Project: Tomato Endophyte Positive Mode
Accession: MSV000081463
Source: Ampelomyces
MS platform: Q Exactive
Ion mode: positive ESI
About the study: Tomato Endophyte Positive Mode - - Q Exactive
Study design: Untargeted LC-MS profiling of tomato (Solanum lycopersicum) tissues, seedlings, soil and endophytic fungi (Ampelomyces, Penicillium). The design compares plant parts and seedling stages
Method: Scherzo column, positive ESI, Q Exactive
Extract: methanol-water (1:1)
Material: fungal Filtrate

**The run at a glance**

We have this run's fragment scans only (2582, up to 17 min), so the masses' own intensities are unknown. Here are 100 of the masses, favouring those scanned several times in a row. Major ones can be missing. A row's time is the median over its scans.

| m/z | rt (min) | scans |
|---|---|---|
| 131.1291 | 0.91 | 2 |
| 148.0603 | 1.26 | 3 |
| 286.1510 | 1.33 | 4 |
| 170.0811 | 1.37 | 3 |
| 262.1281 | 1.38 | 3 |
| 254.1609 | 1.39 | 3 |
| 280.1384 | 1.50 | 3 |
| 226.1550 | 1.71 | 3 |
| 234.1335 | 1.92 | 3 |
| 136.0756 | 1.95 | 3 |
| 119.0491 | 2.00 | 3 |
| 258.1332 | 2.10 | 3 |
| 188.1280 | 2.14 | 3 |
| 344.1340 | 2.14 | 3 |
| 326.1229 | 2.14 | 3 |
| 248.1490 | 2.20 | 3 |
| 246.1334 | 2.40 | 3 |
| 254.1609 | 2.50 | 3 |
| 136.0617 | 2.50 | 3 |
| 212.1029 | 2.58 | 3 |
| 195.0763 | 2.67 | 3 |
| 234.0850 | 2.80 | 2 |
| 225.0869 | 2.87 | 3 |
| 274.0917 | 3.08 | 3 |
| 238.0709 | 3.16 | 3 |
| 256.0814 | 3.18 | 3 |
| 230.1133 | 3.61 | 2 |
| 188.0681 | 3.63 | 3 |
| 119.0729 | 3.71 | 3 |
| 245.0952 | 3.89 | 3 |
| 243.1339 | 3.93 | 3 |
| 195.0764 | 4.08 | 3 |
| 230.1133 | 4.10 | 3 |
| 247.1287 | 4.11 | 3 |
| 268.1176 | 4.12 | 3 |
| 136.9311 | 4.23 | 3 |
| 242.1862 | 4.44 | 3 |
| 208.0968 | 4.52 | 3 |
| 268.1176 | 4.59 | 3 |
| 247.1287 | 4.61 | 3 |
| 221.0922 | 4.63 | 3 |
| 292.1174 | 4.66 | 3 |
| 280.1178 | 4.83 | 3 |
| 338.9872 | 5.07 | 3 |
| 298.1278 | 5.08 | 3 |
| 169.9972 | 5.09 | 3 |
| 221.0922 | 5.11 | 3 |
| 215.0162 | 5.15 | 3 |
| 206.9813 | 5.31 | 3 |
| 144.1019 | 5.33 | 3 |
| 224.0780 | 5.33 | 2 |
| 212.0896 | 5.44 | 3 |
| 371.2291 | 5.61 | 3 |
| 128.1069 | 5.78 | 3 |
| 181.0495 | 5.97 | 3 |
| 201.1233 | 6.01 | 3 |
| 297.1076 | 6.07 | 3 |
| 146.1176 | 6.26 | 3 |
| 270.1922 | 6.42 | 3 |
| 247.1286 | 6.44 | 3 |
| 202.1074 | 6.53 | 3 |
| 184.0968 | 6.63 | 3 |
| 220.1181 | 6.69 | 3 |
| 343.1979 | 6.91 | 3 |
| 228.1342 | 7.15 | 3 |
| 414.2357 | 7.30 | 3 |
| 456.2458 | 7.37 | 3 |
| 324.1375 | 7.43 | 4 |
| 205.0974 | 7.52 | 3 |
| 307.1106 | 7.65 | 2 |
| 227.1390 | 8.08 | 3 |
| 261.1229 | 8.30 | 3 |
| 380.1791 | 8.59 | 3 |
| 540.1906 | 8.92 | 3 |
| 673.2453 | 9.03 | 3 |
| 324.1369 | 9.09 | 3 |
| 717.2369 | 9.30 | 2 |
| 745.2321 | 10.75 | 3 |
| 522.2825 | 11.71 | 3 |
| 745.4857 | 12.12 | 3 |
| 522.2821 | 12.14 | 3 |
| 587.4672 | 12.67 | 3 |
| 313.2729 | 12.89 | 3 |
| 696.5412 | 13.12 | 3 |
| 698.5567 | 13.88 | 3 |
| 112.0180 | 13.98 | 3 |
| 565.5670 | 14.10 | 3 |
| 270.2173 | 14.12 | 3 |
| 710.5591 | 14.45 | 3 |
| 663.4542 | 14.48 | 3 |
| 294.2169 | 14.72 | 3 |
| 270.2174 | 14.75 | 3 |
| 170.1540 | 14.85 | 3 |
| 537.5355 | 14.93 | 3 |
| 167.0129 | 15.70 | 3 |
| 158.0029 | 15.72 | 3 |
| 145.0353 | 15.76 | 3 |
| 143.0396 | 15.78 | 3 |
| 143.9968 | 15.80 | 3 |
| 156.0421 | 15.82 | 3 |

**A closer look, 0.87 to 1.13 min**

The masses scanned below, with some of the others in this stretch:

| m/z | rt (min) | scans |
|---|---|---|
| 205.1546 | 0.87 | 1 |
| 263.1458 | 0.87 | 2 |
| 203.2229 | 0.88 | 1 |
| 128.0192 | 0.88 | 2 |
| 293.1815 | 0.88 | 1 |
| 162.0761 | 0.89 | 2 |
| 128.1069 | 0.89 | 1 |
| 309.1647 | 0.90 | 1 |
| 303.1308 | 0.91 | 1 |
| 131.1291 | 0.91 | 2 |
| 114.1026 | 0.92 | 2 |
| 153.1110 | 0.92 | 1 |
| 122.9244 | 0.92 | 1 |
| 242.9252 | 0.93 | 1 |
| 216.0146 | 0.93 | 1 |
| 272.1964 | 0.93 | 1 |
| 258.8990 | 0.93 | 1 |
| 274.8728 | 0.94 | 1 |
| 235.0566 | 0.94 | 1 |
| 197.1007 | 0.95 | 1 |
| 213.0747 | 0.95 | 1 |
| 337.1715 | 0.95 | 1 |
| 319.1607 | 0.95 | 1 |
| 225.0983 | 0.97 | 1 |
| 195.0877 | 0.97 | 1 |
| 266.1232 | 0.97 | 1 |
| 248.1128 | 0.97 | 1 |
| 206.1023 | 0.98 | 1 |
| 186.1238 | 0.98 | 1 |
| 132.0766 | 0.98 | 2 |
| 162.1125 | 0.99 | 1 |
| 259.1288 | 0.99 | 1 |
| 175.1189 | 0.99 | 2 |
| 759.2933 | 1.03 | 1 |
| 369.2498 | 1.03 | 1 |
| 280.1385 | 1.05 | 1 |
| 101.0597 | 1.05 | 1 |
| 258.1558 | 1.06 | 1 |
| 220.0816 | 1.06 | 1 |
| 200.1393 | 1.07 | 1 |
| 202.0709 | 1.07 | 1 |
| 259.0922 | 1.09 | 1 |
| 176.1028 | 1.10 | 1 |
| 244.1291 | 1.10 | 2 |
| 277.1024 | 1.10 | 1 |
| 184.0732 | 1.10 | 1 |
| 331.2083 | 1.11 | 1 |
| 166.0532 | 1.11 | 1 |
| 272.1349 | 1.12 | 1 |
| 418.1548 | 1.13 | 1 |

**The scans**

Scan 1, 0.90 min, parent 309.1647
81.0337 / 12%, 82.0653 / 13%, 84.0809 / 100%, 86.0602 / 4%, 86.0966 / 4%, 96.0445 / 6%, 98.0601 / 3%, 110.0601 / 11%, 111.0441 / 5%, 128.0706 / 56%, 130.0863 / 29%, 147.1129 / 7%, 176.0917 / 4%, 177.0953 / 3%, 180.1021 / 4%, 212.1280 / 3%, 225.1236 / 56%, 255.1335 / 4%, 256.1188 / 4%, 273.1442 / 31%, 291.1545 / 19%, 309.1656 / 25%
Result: Putatively fructosyl-lysine (C12H24N2O7, [M+H]+): NC(CCCCNCC(=O)C(O)C(O)C(O)CO)C(=O)O No standard was run, so an isomer is possible.
Peak formulas, by exact mass: 309.1656 = precursor; 291.1545 = C12H23N2O6+ (H2O lost); 273.1442 = C12H21N2O5+ (2 H2O lost); 256.1188 = C12H18NO5+ (2 H2O + NH3 lost); 255.1335 = C12H19N2O4+ (3 H2O lost); 225.1236 = C11H17N2O3+; 212.1280 = C11H18NO3+; 180.1021 = C10H14NO2+; 147.1129 = C6H15N2O2+ (*NCCCCC(N)C(=O)O); 130.0863 = C6H12NO2+ (*CCCCC(N)C(=O)O); 128.0706 = C6H10NO2+; 111.0441 = C6H7O2+; 110.0601 = C6H8NO+; 98.0601 = C5H8NO+; 96.0445 = C5H6NO+; 86.0966 = C5H12N+; 84.0809 = C5H10N+; 82.0653 = C5H8N+; 81.0337 = C5H5O+

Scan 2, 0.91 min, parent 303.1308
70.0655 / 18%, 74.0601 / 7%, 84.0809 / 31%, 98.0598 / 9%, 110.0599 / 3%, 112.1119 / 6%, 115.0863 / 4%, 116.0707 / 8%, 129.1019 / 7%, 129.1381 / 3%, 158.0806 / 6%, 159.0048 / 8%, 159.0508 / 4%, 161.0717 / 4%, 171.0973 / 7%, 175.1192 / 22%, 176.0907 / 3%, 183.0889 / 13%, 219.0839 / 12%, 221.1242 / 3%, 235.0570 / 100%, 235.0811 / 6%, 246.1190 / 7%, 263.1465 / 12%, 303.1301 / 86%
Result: Fragments with one fitting formula: 116.0707 C5H10NO2+, 112.1119 C7H14N+, 98.0598 C5H8NO+, 84.0809 C5H10N+, 74.0601 C3H8NO+, 70.0655 C4H8N+. Often a marker: 84.0809 (lysine or pipecolate immonium), 70.0655 (proline immonium); isomers are possible. Formula: undetermined. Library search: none.

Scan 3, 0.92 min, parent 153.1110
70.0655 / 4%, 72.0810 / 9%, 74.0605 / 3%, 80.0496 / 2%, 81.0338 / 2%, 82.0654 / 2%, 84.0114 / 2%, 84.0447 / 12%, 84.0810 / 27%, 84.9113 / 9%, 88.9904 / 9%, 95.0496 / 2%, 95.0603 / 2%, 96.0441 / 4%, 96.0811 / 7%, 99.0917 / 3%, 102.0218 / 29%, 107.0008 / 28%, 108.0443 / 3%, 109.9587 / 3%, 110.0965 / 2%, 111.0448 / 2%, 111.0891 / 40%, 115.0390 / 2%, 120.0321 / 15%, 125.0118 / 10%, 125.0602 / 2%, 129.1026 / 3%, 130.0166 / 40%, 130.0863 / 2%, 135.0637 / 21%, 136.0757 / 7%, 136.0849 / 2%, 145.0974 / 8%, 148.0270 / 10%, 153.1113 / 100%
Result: Ion formula probably C5H14N4Na+.

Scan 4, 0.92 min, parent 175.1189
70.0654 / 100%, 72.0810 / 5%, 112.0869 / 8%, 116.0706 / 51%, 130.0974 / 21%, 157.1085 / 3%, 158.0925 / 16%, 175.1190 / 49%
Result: The ion is C6H15N4O2+. Estimated probability 1.00.
Peak formulas, by exact mass: 175.1190 = precursor; 158.0925 = C6H12N3O2+ (NH3 lost); 130.0974 = C5H12N3O+ (CH3NO lost); 116.0706 = C5H10NO2+ (CH5N3 lost); 112.0869 = C5H10N3+ (CH5NO2 lost); 72.0810 = C4H10N+; 70.0654 = C4H8N+

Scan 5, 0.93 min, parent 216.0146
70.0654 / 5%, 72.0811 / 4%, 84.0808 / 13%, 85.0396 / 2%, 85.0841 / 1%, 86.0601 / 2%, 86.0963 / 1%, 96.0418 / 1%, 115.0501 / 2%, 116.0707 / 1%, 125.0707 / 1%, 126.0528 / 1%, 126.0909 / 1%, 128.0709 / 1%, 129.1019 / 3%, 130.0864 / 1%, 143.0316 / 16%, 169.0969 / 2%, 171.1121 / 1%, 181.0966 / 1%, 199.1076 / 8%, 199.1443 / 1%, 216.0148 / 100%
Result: Formula: undetermined. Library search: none.

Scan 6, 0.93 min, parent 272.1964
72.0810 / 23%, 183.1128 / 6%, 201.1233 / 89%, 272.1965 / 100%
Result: C13H26N3O3+ fits the precursor's mass; [M+H]+ of C13H25N3O3. Structure not assigned.
Peak formulas, by exact mass: 272.1965 = precursor; 201.1233 = C9H17N2O3+ (C4H9N lost); 183.1128 = C9H15N2O2+ (C4H11NO lost); 72.0810 = C4H10N+

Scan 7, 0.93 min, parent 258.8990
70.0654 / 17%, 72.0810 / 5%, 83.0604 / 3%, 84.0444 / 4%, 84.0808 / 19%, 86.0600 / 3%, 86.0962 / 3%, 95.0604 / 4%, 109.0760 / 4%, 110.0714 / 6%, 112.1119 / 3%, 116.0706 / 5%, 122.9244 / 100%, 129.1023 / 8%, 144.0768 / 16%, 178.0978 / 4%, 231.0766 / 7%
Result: Formula: undetermined. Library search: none.

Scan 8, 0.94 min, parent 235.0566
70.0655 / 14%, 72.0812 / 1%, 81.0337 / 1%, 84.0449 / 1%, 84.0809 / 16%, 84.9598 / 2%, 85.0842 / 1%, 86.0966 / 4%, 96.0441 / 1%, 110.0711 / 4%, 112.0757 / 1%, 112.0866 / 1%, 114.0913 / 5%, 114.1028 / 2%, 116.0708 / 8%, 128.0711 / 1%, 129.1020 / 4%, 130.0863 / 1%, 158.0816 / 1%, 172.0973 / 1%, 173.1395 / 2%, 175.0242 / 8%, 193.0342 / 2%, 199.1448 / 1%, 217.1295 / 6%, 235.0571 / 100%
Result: The ion is C6H13KN4NaO2+. Another ion of the same compound would help confirm this. Estimated probability 0.98.
Peak formulas, by exact mass: 235.0571 = precursor; 193.0342 = C5H11KN2NaO2+ (CH2N2 lost); 175.0242 = C5H9KN2NaO+ (CH4N2O lost); 129.1020 = C6H13N2O+; 116.0708 = C5H10NO2+; 114.1028 = C5H12N3+; 112.0866 = C5H10N3+; 110.0711 = C5H8N3+; 96.0441 = C5H6NO+; 86.0966 = C5H12N+; 84.0809 = C5H10N+; 84.0449 = C4H6NO+; 72.0812 = C4H10N+; 70.0655 = C4H8N+

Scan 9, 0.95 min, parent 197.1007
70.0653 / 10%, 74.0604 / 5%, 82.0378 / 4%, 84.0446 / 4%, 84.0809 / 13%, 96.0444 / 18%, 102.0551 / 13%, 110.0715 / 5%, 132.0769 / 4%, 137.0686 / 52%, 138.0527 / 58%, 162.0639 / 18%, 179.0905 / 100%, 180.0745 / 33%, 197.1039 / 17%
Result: Arginine, C6H14N4O2, [M+Na]+, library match (level 2). SMILES O=C(O)C(N)CCCNC(=N)N Isomers are not excluded.
Peak formulas, by exact mass: 180.0745 = C6H11N3NaO2+ (NH3 lost); 179.0905 = C6H12N4NaO+ (H2O lost); 138.0527 = C5H9NNaO2+ (CH5N3 lost); 137.0686 = C5H10N2NaO+ (CH4N2O lost); 110.0715 = C5H8N3+

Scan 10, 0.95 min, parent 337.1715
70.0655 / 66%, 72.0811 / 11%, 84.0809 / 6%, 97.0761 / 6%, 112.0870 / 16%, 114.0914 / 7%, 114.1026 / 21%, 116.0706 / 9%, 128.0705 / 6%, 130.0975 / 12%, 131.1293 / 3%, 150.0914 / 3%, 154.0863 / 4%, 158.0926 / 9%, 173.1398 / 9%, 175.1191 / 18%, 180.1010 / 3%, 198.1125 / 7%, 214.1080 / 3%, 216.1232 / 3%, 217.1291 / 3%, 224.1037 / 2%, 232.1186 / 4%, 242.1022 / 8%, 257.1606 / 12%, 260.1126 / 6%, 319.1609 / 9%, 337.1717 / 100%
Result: Likely formula C12H24N4O7 ([M+H]+, ion C12H25N4O7+). Estimated probability 0.99.
Peak formulas, by exact mass: 337.1717 = precursor; 319.1609 = C12H23N4O6+ (H2O lost); 260.1126 = C11H18NO6+ (CH7N3O lost); 257.1606 = C11H21N4O3+ (CH4O4 lost); 242.1022 = C11H16NO5+; 232.1186 = C10H18NO5+; 217.1291 = C8H17N4O3+; 216.1232 = C10H18NO4+; 214.1080 = C10H16NO4+; 198.1125 = C10H16NO3+; 175.1191 = C6H15N4O2+; 173.1398 = C7H17N4O+; 158.0926 = C6H12N3O2+; 154.0863 = C8H12NO2+; 150.0914 = C9H12NO+; 131.1293 = C5H15N4+; 130.0975 = C5H12N3O+; 128.0705 = C6H10NO2+; 116.0706 = C5H10NO2+; 114.1026 = C5H12N3+; 114.0914 = C6H12NO+; 112.0870 = C5H10N3+; 97.0761 = C5H9N2+; 84.0809 = C5H10N+; 72.0811 = C4H10N+; 70.0655 = C4H8N+
Possible structures for C12H24N4O7 [M+H]+ (probability): N2-Fructopyranosylarginine, N=C(N)NCCCC(NCC1(O)OCC(O)C(O)C1O)C(=O)O (22%); NC(N)=NCCCC(NCC(=O)C(O)C(O)C(O)CO)C(=O)O (9%); NC(N)=NCCCC(NC1C(O)OC(CO)C(O)C1O)C(=O)O (5%); none of these (64%)

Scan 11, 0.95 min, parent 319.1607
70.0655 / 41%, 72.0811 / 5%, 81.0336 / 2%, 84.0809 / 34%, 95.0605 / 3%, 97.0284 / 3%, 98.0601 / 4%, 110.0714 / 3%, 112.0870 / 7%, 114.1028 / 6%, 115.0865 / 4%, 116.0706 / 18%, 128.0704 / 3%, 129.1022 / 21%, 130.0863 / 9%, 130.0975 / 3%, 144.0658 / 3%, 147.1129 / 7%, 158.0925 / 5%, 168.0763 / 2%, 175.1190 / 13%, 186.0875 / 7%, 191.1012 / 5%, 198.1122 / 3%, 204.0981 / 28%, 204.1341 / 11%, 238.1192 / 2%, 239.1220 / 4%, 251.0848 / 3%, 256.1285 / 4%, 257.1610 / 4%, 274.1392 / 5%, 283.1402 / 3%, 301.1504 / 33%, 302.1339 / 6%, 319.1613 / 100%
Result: Comes out with scan 10, and the two masses fit one molecule, C12H24N4O7, as [M+H]+ there and [M+H-H2O]+ here. That would make the ion C12H23N4O6+.
Peak formulas, by exact mass: 319.1613 = precursor; 302.1339 = C12H20N3O6+ (NH3 lost); 301.1504 = C12H21N4O5+ (H2O lost); 283.1402 = C12H19N4O4+ (2 H2O lost); 274.1392 = C11H20N3O5+ (CH3NO lost); 257.1610 = C11H21N4O3+ (CH2O3 lost); 256.1285 = C11H18N3O4+ (CH5NO2 lost); 238.1192 = C11H16N3O3+; 204.1341 = C8H18N3O3+; 204.0981 = C7H14N3O4+; 198.1122 = C10H16NO3+; 186.0875 = C7H12N3O3+; 175.1190 = C6H15N4O2+; 168.0763 = C7H10N3O2+; 158.0925 = C6H12N3O2+; 147.1129 = C6H15N2O2+; 144.0658 = C6H10NO3+; 130.0975 = C5H12N3O+; 130.0863 = C6H12NO2+; 129.1022 = C6H13N2O+; 128.0704 = C6H10NO2+; 116.0706 = C5H10NO2+; 115.0865 = C5H11N2O+; 114.1028 = C5H12N3+; 112.0870 = C5H10N3+; 110.0714 = C5H8N3+; 98.0601 = C5H8NO+; 97.0284 = C5H5O2+; 95.0605 = C5H7N2+; 84.0809 = C5H10N+; 81.0336 = C5H5O+; 72.0811 = C4H10N+; 70.0655 = C4H8N+
Possible structures for C12H22N4O6 [M+H]+ (probability): Imidazolone A, NC(CCCN=C1NC(=O)C(CC(O)C(O)CO)N1)C(=O)O (32%); NC1=NC(CC(O)C(O)CO)C(=O)N1CCCC(N)C(=O)O (9%); N=C1NC(=O)C(CC(O)C(O)CO)N1CCCC(N)C(=O)O (7%); CC1(O)NC(=NCCCC(N)C(=O)O)NC(C)(C(=O)O)C1O (4%); none of these (48%)

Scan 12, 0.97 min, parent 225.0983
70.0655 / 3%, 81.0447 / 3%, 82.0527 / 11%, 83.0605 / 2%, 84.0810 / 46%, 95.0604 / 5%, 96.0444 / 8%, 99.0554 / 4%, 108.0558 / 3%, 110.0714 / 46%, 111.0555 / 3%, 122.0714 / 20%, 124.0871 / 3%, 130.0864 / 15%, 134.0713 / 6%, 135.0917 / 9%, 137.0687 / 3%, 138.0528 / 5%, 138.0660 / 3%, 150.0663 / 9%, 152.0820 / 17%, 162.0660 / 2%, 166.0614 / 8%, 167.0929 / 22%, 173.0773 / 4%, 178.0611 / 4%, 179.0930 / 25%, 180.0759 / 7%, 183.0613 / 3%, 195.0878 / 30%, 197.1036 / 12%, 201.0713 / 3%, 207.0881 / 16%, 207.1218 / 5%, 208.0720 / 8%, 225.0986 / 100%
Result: The ion is C9H13N4O3+. Estimated probability 0.99.
Peak formulas, by exact mass: 225.0986 = precursor; 208.0720 = C9H10N3O3+ (NH3 lost); 207.0881 = C9H11N4O2+ (H2O lost); 197.1036 = C8H13N4O2+ (CO lost); 195.0878 = C8H11N4O2+ (CH2O lost); 180.0759 = C8H10N3O2+ (CH3NO lost); 179.0930 = C8H11N4O+ (CH2O2 lost); 178.0611 = C8H8N3O2+ (CH5NO lost); 167.0929 = C7H11N4O+ (C2H2O2 lost); 166.0614 = C7H8N3O2+ (C2H5NO lost); 162.0660 = C8H8N3O+ (CH5NO2 lost); 152.0820 = C7H10N3O+ (C2H3NO2 lost); 150.0663 = C7H8N3O+ (C2H5NO2 lost); 138.0660 = C6H8N3O+ (C3H5NO2 lost); 138.0528 = C5H6N4O+•; 135.0917 = C8H11N2+ (CH2N2O3 lost); 134.0713 = C7H8N3+ (C2H5NO3 lost); 130.0864 = C6H12NO2+ (C3HN3O lost); 124.0871 = C6H10N3+; 122.0714 = C6H8N3+; 111.0555 = C5H7N2O+; 110.0714 = C5H8N3+; 108.0558 = C5H6N3+; 99.0554 = C4H7N2O+; 96.0444 = C5H6NO+; 95.0604 = C5H7N2+; 84.0810 = C5H10N+; 83.0605 = C4H7N2+; 81.0447 = C4H5N2+; 70.0655 = C4H8N+

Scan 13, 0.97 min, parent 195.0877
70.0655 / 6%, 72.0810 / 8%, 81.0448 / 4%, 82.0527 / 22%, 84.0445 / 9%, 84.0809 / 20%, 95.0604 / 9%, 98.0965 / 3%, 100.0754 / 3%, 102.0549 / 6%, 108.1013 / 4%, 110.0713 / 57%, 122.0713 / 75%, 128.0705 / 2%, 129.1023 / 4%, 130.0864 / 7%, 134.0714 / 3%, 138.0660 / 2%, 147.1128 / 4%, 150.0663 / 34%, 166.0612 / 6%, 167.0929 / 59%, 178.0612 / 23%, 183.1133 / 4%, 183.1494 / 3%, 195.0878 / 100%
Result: The ion is C8H11N4O2+. Estimated probability 1.00. Class: Carboxylic acids and derivatives. May be an in-source fragment.
Peak formulas, by exact mass: 195.0878 = precursor; 178.0612 = C8H8N3O2+ (NH3 lost); 167.0929 = C7H11N4O+ (CO lost); 166.0612 = C7H8N3O2+ (CH3N lost); 150.0663 = C7H8N3O+ (CH3NO lost); 134.0714 = C7H8N3+ (CH3NO2 lost); 122.0713 = C6H8N3+ (C2H3NO2 lost); 110.0713 = C5H8N3+ (C3H3NO2 lost); 102.0549 = C4H8NO2+ (C4H3N3 lost); 100.0754 = C5H10NO+ (C3HN3O lost); 95.0604 = C5H7N2+; 84.0809 = C5H10N+; 84.0445 = C4H6NO+; 81.0448 = C4H5N2+; 70.0655 = C4H8N+

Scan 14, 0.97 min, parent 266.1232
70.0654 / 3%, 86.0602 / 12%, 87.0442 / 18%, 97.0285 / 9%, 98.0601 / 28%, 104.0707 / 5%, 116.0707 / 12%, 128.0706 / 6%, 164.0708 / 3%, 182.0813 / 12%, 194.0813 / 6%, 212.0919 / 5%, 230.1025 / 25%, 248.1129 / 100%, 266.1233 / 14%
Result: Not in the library, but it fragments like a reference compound (O=CC(NCC(O)CO)C(O)C(O)C(O)CO) offset by +12.0000 = +C. Ion C10H20NO7+, neutral C10H19NO7. The formula is firmer than the structure.
Peak formulas, by exact mass: 266.1233 = precursor; 248.1129 = C10H18NO6+ (H2O lost); 230.1025 = C10H16NO5+ (2 H2O lost); 212.0919 = C10H14NO4+ (3 H2O lost); 194.0813 = C10H12NO3+; 182.0813 = C9H12NO3+; 164.0708 = C9H10NO2+; 128.0706 = C6H10NO2+; 116.0707 = C5H10NO2+; 104.0707 = C4H10NO2+; 98.0601 = C5H8NO+; 97.0285 = C5H5O2+; 86.0602 = C4H8NO+

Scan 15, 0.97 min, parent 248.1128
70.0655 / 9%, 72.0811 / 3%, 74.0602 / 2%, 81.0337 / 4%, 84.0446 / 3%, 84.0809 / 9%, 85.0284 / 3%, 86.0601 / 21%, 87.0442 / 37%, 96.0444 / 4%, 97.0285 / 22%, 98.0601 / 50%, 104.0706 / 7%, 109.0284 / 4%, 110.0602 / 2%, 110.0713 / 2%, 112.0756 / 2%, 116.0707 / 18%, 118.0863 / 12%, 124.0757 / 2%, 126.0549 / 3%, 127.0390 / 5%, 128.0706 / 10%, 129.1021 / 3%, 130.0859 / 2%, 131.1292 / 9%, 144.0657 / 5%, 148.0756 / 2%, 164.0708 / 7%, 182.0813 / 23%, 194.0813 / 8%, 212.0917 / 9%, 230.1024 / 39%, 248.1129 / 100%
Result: The ion is C10H18NO6+. Estimated probability 1.00. Class: Carboxylic acids and derivatives.
Peak formulas, by exact mass: 248.1129 = precursor; 230.1024 = C10H16NO5+ (H2O lost); 212.0917 = C10H14NO4+ (2 H2O lost); 194.0813 = C10H12NO3+ (3 H2O lost); 182.0813 = C9H12NO3+; 164.0708 = C9H10NO2+; 144.0657 = C6H10NO3+; 130.0859 = C6H12NO2+; 128.0706 = C6H10NO2+; 127.0390 = C6H7O3+; 126.0549 = C6H8NO2+; 118.0863 = C5H12NO2+; 116.0707 = C5H10NO2+; 112.0756 = C6H10NO+; 110.0602 = C6H8NO+; 109.0284 = C6H5O2+; 104.0706 = C4H10NO2+; 98.0601 = C5H8NO+; 97.0285 = C5H5O2+; 96.0444 = C5H6NO+; 87.0442 = C4H7O2+; 86.0601 = C4H8NO+; 85.0284 = C4H5O2+; 84.0809 = C5H10N+; 84.0446 = C4H6NO+; 81.0337 = C5H5O+; 72.0811 = C4H10N+; 70.0655 = C4H8N+

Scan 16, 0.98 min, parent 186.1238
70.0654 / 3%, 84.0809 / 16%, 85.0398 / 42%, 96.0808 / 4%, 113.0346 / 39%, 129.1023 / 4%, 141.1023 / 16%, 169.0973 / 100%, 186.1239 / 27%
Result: The ion is C8H16N3O2+. Estimated probability 0.99.
Peak formulas, by exact mass: 186.1239 = precursor; 169.0973 = C8H13N2O2+ (NH3 lost); 141.1023 = C7H13N2O+ (CH3NO lost); 129.1023 = C6H13N2O+ (C2H3NO lost); 113.0346 = C4H5N2O2+ (C4H11N lost); 85.0398 = C3H5N2O+; 84.0809 = C5H10N+
Possible structures for C8H15N3O2 [M+H]+ (probability): NCCCCC1NC(=O)CNC1=O (34%); none of these (66%)

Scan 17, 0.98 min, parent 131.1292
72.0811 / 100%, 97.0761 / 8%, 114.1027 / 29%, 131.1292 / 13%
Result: Best structure, with high confidence: Agmatine, N=C(N)NCCCCN (C5H14N4, [M+H]+). Estimated probability 0.93. Class: Organonitrogen compounds.
Peak formulas, by exact mass: 131.1292 = precursor; 114.1027 = C5H12N3+ (NH3 lost); 72.0811 = C4H10N+ (*CCCCN)
Possible structures for C5H14N4 [M+H]+ (probability): Agmatine, N=C(N)NCCCCN (93%); none of these (7%)

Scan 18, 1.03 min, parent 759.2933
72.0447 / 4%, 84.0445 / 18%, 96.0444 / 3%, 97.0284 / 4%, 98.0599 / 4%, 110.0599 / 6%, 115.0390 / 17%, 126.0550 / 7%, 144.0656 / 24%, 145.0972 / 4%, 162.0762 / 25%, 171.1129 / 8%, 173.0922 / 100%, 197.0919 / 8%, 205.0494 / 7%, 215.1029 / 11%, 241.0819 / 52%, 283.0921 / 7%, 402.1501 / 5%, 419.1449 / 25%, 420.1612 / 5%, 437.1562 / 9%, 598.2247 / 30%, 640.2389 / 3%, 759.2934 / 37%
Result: Fragments with one fitting formula: 173.0922 C7H13N2O3+, 171.1129 C8H15N2O2+, 162.0762 C6H12NO4+, 144.0656 C6H10NO3+, 126.0550 C6H8NO2+, 115.0390 C5H7O3+, 110.0599 C6H8NO+, 84.0445 C4H6NO+. Often a marker: 84.0445 (glutamate or glutamine fragment); isomers are possible. Formula candidates: C32H47N4O17+ 0.17. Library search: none.

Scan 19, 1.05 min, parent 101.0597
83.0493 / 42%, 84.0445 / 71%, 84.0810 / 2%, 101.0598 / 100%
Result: The ion is C5H9O2+. May be an in-source fragment.

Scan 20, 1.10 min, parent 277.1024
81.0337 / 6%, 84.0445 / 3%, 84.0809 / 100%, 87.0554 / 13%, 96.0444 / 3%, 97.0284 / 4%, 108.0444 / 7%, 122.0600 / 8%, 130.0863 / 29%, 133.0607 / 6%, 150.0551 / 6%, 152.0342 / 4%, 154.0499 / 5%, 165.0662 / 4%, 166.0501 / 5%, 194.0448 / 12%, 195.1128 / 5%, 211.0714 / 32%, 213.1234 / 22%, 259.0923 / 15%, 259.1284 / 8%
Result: Ion formula probably C10H17N2O7+. Estimated probability 0.69.
Peak formulas, by exact mass: 259.0923 = C10H15N2O6+ (H2O lost); 211.0714 = C9H11N2O4+; 194.0448 = C9H8NO4+; 166.0501 = C8H8NO3+; 154.0499 = C7H8NO3+; 150.0551 = C8H8NO2+; 133.0607 = C4H9N2O3+; 130.0863 = C6H12NO2+; 122.0600 = C7H8NO+; 108.0444 = C6H6NO+; 97.0284 = C5H5O2+; 87.0554 = C3H7N2O+; 84.0809 = C5H10N+; 81.0337 = C5H5O+

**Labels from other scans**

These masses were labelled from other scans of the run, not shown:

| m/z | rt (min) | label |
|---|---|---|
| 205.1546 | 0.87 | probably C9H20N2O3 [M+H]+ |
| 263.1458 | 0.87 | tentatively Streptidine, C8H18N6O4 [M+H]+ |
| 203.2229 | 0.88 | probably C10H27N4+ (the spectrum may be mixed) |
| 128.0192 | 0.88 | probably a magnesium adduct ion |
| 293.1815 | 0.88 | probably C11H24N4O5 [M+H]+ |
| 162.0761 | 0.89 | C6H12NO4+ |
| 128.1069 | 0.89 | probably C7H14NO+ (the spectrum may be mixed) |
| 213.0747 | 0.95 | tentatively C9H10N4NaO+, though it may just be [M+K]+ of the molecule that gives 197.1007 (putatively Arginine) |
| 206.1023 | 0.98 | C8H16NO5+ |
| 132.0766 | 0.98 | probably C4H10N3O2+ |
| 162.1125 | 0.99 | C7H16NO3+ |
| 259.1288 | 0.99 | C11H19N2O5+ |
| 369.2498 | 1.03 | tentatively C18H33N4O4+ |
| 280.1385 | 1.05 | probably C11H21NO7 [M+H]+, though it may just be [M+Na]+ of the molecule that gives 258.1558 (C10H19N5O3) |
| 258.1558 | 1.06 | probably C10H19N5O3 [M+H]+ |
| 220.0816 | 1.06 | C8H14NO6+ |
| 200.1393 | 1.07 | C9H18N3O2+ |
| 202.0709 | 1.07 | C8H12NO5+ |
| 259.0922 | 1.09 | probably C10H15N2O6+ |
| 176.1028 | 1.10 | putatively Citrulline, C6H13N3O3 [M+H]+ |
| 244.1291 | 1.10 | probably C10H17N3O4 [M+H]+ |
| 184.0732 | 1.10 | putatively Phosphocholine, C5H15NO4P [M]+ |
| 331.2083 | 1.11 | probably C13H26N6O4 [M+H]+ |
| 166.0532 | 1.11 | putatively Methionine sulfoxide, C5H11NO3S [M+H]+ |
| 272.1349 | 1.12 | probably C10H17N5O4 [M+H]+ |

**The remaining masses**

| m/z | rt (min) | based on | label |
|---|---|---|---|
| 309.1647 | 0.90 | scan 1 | putatively fructosyl-lysine, C12H24N2O7 [M+H]+ |
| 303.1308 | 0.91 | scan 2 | unknown |
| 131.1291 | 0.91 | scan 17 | Agmatine, C5H14N4 [M+H]+ |
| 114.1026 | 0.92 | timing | probably [M+H-NH3]+ of the molecule that gives 131.1291 (Agmatine) |
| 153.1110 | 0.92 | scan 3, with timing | probably [M+Na]+ of the molecule that gives 131.1291 (Agmatine) |
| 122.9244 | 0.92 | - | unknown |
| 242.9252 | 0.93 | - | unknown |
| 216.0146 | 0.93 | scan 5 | unknown |
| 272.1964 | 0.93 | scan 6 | probably C13H25N3O3 [M+H]+ |
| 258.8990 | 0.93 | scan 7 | unknown |
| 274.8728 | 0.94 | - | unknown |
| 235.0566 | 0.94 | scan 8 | probably C6H13KN4NaO2+ |
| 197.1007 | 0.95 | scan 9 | putatively Arginine, C6H14N4O2 [M+Na]+ |
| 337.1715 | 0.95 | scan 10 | probably C12H24N4O7 [M+H]+ |
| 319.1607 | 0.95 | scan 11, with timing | probably [M+H-H2O]+ of the molecule that gives 337.1715 (C12H24N4O7) |
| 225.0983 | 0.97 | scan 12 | C9H13N4O3+ |
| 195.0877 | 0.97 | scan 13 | C8H11N4O2+ |
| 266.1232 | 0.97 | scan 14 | C10H20NO7+ |
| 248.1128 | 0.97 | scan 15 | C10H18NO6+ |
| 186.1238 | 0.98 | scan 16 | C8H16N3O2+ |
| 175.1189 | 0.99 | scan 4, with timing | probably [M+H]+ of the molecule that gives 197.1007 (putatively Arginine) |
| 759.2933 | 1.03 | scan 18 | unknown |
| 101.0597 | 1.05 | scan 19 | probably C5H9O2+ |
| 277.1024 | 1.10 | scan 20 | tentatively C10H17N2O7+ |
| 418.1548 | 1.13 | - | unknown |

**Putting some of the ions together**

- At 0.91 min, 3 masses probably come from one molecule, Agmatine (C5H14N4): 131.1291 [M+H]+, 153.1110 [M+Na]+ and 114.1026 [M+H-NH3]+.
- At 0.95 min, 2 masses probably come from one molecule, putatively Arginine (C6H14N4O2): 197.1007 [M+Na]+ and 175.1189 [M+H]+.
- At 0.95 min, 2 masses probably come from one molecule, C12H24N4O7: 337.1715 [M+H]+ and 319.1607 [M+H-H2O]+.